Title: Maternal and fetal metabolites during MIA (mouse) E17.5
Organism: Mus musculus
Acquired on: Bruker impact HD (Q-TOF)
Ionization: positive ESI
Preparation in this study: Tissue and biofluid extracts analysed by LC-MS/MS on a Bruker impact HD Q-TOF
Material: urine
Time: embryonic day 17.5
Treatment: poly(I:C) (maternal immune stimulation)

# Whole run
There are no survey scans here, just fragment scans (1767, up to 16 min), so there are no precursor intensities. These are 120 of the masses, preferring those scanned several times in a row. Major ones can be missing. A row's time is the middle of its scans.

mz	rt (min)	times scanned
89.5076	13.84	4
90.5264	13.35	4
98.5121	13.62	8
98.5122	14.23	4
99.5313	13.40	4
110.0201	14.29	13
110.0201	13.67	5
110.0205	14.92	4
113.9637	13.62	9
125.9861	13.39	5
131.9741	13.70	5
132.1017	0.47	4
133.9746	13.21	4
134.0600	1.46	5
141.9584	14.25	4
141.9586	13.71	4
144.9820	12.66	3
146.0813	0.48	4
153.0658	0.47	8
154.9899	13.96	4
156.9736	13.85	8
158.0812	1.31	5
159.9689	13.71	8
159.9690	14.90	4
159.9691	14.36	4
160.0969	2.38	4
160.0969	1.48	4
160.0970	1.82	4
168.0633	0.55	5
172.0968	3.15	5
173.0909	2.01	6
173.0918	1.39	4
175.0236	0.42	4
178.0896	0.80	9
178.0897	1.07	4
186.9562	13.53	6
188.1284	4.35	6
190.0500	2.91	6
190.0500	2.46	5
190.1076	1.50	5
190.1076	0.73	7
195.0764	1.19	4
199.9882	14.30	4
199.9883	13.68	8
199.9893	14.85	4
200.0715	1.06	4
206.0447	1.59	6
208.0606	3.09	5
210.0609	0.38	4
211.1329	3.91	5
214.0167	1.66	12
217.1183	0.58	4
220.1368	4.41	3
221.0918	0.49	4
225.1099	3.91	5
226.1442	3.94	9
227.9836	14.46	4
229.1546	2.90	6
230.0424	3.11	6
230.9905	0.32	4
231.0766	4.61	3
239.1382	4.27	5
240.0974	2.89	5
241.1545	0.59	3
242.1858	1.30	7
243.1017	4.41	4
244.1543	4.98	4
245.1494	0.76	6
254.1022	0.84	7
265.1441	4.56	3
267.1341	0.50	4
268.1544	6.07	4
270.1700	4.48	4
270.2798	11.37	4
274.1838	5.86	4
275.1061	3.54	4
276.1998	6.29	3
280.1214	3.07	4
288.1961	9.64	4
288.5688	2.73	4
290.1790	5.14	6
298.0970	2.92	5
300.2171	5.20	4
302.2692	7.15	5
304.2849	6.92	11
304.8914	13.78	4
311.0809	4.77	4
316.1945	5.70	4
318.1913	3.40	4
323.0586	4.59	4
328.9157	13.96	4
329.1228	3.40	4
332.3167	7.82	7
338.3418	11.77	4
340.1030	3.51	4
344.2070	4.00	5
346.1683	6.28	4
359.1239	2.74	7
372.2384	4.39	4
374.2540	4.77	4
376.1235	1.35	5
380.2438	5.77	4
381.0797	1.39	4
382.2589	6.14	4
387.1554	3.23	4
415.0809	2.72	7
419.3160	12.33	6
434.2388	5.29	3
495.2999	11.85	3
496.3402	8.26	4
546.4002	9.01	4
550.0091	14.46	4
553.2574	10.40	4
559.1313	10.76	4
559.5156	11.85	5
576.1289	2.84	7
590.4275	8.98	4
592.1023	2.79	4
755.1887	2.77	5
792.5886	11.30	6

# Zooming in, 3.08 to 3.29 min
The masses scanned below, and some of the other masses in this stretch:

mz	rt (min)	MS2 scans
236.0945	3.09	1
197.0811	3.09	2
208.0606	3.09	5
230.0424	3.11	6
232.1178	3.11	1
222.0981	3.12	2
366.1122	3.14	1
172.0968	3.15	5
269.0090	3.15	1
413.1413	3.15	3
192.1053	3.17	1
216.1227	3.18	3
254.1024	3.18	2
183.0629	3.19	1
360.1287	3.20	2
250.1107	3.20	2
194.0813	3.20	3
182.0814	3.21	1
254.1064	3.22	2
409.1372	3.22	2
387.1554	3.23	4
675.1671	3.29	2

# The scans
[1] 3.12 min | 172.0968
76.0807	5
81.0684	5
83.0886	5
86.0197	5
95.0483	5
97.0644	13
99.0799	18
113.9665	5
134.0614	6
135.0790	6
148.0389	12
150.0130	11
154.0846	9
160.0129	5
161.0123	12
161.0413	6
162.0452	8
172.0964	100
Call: The ion is C8H14NO3+.

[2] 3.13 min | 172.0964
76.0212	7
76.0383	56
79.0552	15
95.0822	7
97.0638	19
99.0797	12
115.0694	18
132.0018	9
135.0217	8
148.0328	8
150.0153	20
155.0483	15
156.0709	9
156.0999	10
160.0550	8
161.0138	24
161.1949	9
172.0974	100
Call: C8H14NO3+; most likely C8H13NO3 as [M+H]+. No structure assigned.

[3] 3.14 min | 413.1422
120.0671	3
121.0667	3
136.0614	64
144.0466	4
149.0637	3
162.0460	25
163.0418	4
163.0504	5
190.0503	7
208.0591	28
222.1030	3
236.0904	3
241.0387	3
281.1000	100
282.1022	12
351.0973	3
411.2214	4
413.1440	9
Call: [M+H]+ of C15H20N6O8; probably N6-Threonylcarbamoyladenosine, CC(O)C(NC(=O)Nc1ncnc2c1ncn2C1OC(CO)C(O)C1O)C(=O)O or a near isomer. Likely class: Purine nucleosides.
Ranked candidates for C15H20N6O8 [M+H]+: N6-Threonylcarbamoyladenosine, CC(O)C(NC(=O)Nc1ncnc2c1ncn2C1OC(CO)C(O)C1O)C(=O)O: 0.40 | other: 0.60
Annotated peaks: 190.0503: C10H8NO3+ | 281.1000: C10H13N6O4+ (loss of C5H8O4) | 413.1440: C15H21N6O8+ precursor

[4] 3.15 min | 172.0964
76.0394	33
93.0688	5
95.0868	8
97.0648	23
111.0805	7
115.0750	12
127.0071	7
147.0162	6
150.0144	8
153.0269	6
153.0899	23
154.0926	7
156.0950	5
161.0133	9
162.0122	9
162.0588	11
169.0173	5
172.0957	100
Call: C8H14NO3+; most likely C8H13NO3 as [M+H]+. No structure assigned.

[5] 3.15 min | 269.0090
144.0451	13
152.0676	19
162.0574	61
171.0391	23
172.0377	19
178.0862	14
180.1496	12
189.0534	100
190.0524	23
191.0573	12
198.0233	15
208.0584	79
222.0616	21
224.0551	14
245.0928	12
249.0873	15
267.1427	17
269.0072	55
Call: Tentative composition C9H10NaO6S+. This scan alone may not settle the call. Much of the strong signal is not assigned to this ion.

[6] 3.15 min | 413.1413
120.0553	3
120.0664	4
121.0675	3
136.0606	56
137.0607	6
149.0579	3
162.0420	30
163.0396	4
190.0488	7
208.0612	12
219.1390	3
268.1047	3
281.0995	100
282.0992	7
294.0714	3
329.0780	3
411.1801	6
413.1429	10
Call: C15H20N6O8, [M+H]+: N6-Threonylcarbamoyladenosine or an isomer (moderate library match). CC(O)C(NC(=O)Nc1ncnc2c1ncn2C1OC(CO)C(O)C1O)C(=O)O. Class: Nucleosides, nucleotides, and analogues / Purine nucleosides.
Annotated peaks: 120.0664: C4H10NO3+ | 162.0420: C6H4N5O+ | 281.0995: C10H13N6O4+ (loss of C5H8O4) | 413.1429: C15H21N6O8+ precursor

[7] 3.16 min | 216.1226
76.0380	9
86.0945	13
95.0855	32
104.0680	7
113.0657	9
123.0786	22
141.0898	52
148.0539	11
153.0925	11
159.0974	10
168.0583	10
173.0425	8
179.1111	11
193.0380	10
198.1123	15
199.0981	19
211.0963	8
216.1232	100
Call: C10H18NO4+; most likely C10H17NO4 as [M+H]+. No structure assigned.

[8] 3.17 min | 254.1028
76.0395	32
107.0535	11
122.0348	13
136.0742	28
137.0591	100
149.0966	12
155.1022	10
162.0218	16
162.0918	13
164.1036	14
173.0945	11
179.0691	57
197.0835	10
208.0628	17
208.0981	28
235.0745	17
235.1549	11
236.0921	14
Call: C12H16NO5+; most likely C12H15NO5 as [M+H]+. No structure assigned.
Annotated peaks: 76.0395: C2H6NO2+ (loss of C10H10O3) | 137.0591: C8H9O2+ (loss of C4H7NO3) | 149.0966: C10H13O+ (loss of C2H3NO4) | 162.0918: C10H12NO+ (loss of C2H4O4) | 179.0691: C10H11O3+ (loss of C2H5NO2) | 208.0981: C11H14NO3+ (loss of CH2O2) | 236.0921: C12H14NO4+ (loss of H2O)

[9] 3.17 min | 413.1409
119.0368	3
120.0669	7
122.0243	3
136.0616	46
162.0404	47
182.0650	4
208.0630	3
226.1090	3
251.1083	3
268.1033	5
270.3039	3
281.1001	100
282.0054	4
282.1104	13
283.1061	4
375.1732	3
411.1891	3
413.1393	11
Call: [M+H]+ of C15H20N6O8; probably N6-Threonylcarbamoyladenosine, CC(O)C(NC(=O)Nc1ncnc2c1ncn2C1OC(CO)C(O)C1O)C(=O)O or a near isomer. Likely class: Purine nucleosides.
Ranked candidates for C15H20N6O8 [M+H]+: N6-Threonylcarbamoyladenosine, CC(O)C(NC(=O)Nc1ncnc2c1ncn2C1OC(CO)C(O)C1O)C(=O)O: 0.41 | other: 0.59
Annotated peaks: 182.0650: C5H12NO6+ | 281.1001: C10H13N6O4+ (loss of C5H8O4) | 413.1393: C15H21N6O8+ precursor

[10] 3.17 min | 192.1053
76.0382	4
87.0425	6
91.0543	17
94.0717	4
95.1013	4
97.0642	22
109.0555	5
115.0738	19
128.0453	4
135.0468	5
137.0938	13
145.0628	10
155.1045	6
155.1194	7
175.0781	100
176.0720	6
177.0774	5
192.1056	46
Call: Tentative composition C8H18NO2S+.
Annotated peaks: 76.0382: C2H6NO2+ (loss of C6H12S) | 91.0543: C7H7+ | 97.0642: C6H9O+ | 135.0468: C5H11O2S+ (loss of C3H7N) | 175.0781: C8H15O2S+ (loss of NH3) | 192.1056: C8H18NO2S+ precursor

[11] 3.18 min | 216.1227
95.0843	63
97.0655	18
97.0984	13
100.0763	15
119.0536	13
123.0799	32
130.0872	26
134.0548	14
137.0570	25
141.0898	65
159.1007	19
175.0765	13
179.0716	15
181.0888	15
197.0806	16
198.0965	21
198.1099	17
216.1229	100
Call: C10H18NO4+; most likely C10H17NO4 as [M+H]+. No structure assigned.

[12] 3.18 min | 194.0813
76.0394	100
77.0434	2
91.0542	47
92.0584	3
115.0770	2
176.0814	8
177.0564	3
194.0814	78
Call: [M+H]+, C10H11NO3, O=C(O)CNC(=O)Cc1ccccc1, Phenylacetylglycine [level 2]. (Carboxylic acids and derivatives).
Annotated peaks: 76.0394: C2H6NO2+ (loss of C8H6O) | 91.0542: C7H7+ benzyl/tropylium | 194.0814: C10H12NO3+ precursor

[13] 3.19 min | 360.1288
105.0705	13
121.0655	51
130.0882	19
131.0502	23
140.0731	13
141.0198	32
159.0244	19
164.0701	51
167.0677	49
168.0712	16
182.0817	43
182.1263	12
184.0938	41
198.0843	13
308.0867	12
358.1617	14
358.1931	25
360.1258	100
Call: By mass alone: 121.0655 C8H9O+, 105.0705 C8H9+.

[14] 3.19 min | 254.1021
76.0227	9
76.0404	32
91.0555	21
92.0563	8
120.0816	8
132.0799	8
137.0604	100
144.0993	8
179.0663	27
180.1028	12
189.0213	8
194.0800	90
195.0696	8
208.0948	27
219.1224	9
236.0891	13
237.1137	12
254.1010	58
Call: C12H16NO5+; most likely C12H15NO5 as [M+H]+. No structure assigned.
Annotated peaks: 76.0404: C2H6NO2+ (loss of C10H10O3) | 91.0555: C7H7+ (loss of C5H9NO5) | 120.0816: C8H10N+ (loss of C4H6O5) | 132.0799: C9H10N+ (loss of C3H6O5) | 137.0604: C8H9O2+ (loss of C4H7NO3) | 180.1028: C10H14NO2+ (loss of C2H2O3) | 194.0800: C10H12NO3+ (loss of C2H4O2) | 254.1010: C12H16NO5+ precursor

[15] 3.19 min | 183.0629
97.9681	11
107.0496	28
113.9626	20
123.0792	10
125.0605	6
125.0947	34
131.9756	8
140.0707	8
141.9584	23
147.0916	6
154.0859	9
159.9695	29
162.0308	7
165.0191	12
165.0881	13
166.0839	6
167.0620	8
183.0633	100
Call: Not annotated.

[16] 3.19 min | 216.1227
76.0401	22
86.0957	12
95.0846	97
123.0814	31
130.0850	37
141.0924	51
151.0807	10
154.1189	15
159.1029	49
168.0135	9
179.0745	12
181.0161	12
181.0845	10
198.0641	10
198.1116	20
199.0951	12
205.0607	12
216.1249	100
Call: C10H18NO4+; most likely C10H17NO4 as [M+H]+. No structure assigned.
Annotated peaks: 76.0401: C2H6NO2+ (loss of C8H12O2) | 86.0957: C5H12N+ (loss of C5H6O4) | 95.0846: C7H11+ (loss of C3H7NO4) | 123.0814: C8H11O+ (loss of C2H7NO3) | 130.0850: C6H12NO2+ (loss of C4H6O2) | 141.0924: C8H13O2+ (loss of C2H5NO2) | 159.1029: C8H15O3+ (loss of C2H3NO) | 181.0845: C10H13O3+ (loss of H2O + NH3) | 198.1116: C10H16NO3+ (loss of H2O) | 199.0951: C10H15O4+ (loss of NH3) | 216.1249: C10H18NO4+ precursor

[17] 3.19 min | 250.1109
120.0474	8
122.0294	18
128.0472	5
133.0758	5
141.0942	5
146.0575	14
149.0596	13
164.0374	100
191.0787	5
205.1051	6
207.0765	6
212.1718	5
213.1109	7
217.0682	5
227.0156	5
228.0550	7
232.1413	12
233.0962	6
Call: Tentative composition C10H20NO4S+.
Annotated peaks: 120.0474: C4H10NOS+ (loss of C6H10O3) | 149.0596: C9H9O2+ | 164.0374: C5H10NO3S+ (loss of C5H10O)

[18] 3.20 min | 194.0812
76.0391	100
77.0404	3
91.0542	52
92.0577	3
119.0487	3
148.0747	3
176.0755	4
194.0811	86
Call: [M+H]+, C10H11NO3, O=C(O)CNC(=O)Cc1ccccc1, Phenylacetylglycine [level 2] Stereochemistry is not determined. Compound class: Carboxylic acids and derivatives.
Annotated peaks: 76.0391: C2H6NO2+ (loss of C8H6O) | 91.0542: C7H7+ benzyl/tropylium | 194.0811: C10H12NO3+ precursor

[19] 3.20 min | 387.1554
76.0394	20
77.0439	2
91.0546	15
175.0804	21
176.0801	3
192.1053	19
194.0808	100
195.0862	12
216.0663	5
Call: Comes out with scan 12, and together they fit one molecule, C10H11NO3, as [M+H]+ there and [2M+H]+ here. That would make the ion C20H23N2O6+.
Annotated peaks: 76.0394: C2H6NO2+ | 91.0546: C7H7+ | 194.0808: C10H12NO3+ (loss of C10H11NO3) | 216.0663: C12H10NO3+ (loss of C8H13NO3)

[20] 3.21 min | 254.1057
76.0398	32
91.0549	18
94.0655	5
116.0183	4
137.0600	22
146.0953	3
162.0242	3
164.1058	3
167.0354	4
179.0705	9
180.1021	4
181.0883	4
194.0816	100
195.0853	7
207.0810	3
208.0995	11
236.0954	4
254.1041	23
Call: Neutral losses: CH2O2 to 208.0995. By mass alone: 91.0549 C7H7+, 76.0398 C2H6NO2+.

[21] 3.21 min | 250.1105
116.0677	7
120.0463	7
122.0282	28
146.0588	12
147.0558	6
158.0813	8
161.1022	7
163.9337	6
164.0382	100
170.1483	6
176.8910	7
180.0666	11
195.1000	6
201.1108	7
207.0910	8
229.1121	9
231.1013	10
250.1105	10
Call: Tentative composition C10H20NO4S+.
Annotated peaks: 122.0282: C3H8NO2S+ (loss of C7H12O2) | 146.0588: C9H8NO+ | 158.0813: C7H12NO3+ (loss of C3H8OS) | 164.0382: C5H10NO3S+ (loss of C5H10O) | 201.1108: C10H17O4+ (loss of H3NS) | 250.1105: C10H20NO4S+ precursor

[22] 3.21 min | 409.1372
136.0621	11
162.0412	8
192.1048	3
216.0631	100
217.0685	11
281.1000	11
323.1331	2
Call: Comes out with scan 12, and the two masses fit one molecule, C10H11NO3, as [M+H]+ there and [2M+Na]+ here. So this ion is probably C20H22N2NaO6+.
Annotated peaks: 216.0631: C10H11NNaO3+ (loss of C10H11NO3)

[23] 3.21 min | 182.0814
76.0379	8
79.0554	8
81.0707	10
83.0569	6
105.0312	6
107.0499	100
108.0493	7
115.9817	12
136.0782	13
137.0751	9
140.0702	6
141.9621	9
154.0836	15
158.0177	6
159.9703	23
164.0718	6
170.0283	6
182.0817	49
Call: The ion is C9H12NO3+.
Annotated peaks: 76.0379: C2H6NO2+ (loss of C7H6O) | 79.0554: C6H7+ (loss of C3H5NO3) | 81.0707: C6H9+ (loss of C3H3NO3) | 107.0499: C7H7O+ (loss of C2H5NO2) | 140.0702: C7H10NO2+ (loss of C2H2O) | 164.0718: C9H10NO2+ (loss of H2O) | 182.0817: C9H12NO3+ precursor

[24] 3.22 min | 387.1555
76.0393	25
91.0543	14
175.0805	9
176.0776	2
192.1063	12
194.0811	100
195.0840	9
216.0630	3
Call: Appears at about the same time as scan 12, and the two masses fit one molecule, C10H11NO3, as [M+H]+ there and [2M+H]+ here. So this ion is probably C20H23N2O6+.
Annotated peaks: 76.0393: C2H6NO2+ | 91.0543: C7H7+ | 194.0811: C10H12NO3+ (loss of C10H11NO3)

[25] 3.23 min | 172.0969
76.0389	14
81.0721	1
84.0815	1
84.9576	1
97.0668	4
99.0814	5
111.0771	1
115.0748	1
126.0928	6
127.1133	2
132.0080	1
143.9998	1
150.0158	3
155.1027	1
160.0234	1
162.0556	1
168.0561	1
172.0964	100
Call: C8H14NO3+; most likely C8H13NO3 as [M+H]+. No structure assigned. Likely class: Carboxylic acids and derivatives.
Annotated peaks: 76.0389: C2H6NO2+ (loss of C6H8O) | 84.0815: C5H10N+ (loss of C3H4O3) | 99.0814: C6H11O+ (loss of C2H3NO2) | 115.0748: C6H11O2+ (loss of C2H3NO) | 172.0964: C8H14NO3+ precursor

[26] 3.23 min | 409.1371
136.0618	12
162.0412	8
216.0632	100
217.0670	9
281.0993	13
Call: Comes out with scan 12, and together they fit one molecule, C10H11NO3, as [M+H]+ there and [2M+Na]+ here. The ion is then C20H22N2NaO6+.
Annotated peaks: 136.0618: C4H10NO4+ | 216.0632: C10H11NNaO3+ (loss of C10H11NO3) | 281.0993: C12H18NaO6+ (loss of C8H4N2)

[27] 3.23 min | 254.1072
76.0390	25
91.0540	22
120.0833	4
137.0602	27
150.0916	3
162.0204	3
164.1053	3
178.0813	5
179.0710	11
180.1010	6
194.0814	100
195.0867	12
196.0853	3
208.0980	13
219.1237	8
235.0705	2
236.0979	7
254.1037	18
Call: By mass alone: 91.0540 C7H7+, 76.0390 C2H6NO2+.

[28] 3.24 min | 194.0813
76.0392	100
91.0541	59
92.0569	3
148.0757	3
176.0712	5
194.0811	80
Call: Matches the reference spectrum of Phenylacetylglycine. Formula C10H11NO3, ion [M+H]+, structure O=C(O)CNC(=O)Cc1ccccc1. Isomers are not excluded. Belongs to Organic acids and derivatives / Carboxylic acids and derivatives.
Annotated peaks: 76.0392: C2H6NO2+ (loss of C8H6O) | 91.0541: C7H7+ benzyl/tropylium | 176.0712: C10H10NO2+ (loss of H2O) | 194.0811: C10H12NO3+ precursor

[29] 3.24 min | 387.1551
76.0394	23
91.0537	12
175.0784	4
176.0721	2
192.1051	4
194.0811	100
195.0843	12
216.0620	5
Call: Appears at about the same time as scan 12, and together they fit one molecule, C10H11NO3, as [M+H]+ there and [2M+H]+ here. The ion is then C20H23N2O6+.
Annotated peaks: 76.0394: C2H6NO2+ | 91.0537: C7H7+ | 194.0811: C10H12NO3+ (loss of C10H11NO3)

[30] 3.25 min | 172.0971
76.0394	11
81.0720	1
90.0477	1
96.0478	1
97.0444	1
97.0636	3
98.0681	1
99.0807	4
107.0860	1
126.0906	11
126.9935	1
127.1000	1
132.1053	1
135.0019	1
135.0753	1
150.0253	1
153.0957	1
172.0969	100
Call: C8H14NO3+; most likely C8H13NO3 as [M+H]+. No structure assigned.
Annotated peaks: 76.0394: C2H6NO2+ (loss of C6H8O) | 97.0636: C6H9O+ (loss of C2H5NO2) | 99.0807: C6H11O+ (loss of C2H3NO2) | 126.0906: C7H12NO+ (loss of CH2O2) | 172.0969: C8H14NO3+ precursor

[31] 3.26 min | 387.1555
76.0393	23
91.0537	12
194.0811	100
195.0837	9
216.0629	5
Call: Comes out with scan 12, and the two masses fit one molecule, C10H11NO3, as [M+H]+ there and [2M+H]+ here. The ion is then C20H23N2O6+.
Annotated peaks: 76.0393: C2H6NO2+ | 91.0537: C7H7+ | 194.0811: C10H12NO3+ (loss of C10H11NO3)

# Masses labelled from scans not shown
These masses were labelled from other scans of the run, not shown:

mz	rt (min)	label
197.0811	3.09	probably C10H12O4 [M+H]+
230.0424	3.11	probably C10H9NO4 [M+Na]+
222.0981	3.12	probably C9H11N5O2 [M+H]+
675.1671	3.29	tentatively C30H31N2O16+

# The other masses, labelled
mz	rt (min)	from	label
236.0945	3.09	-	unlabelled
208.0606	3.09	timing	probably [M+H]+ of the molecule that gives 230.0424 (C10H9NO4)
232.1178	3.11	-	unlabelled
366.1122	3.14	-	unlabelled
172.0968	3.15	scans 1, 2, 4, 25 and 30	probably C8H13NO3 [M+H]+
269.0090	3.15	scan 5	tentatively C9H10NaO6S+ (the spectrum may be mixed)
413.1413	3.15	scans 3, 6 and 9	likely N6-Threonylcarbamoyladenosine or an isomer, C15H20N6O8 [M+H]+
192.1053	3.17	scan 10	tentatively C8H18NO2S+
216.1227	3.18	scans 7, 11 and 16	probably C10H17NO4 [M+H]+
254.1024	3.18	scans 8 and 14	probably C12H15NO5 [M+H]+
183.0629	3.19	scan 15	unlabelled
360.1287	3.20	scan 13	unlabelled
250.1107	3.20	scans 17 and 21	tentatively C10H20NO4S+
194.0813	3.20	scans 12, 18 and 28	putatively Phenylacetylglycine, C10H11NO3 [M+H]+
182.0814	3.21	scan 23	C9H12NO3+
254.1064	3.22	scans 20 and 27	unlabelled
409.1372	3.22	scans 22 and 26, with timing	probably [2M+Na]+ of the molecule that gives 194.0813 (putatively Phenylacetylglycine)
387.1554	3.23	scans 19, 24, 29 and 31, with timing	probably [2M+H]+ of the molecule that gives 194.0813 (putatively Phenylacetylglycine)

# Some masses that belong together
- At 3.11 min, 2 masses probably come from one molecule, C10H9NO4: 230.0424 [M+Na]+ and 208.0606 [M+H]+.
- At 3.20 min, 3 masses probably come from one molecule, putatively Phenylacetylglycine (C10H11NO3): 194.0813 [M+H]+, 387.1554 [2M+H]+ and 409.1372 [2M+Na]+.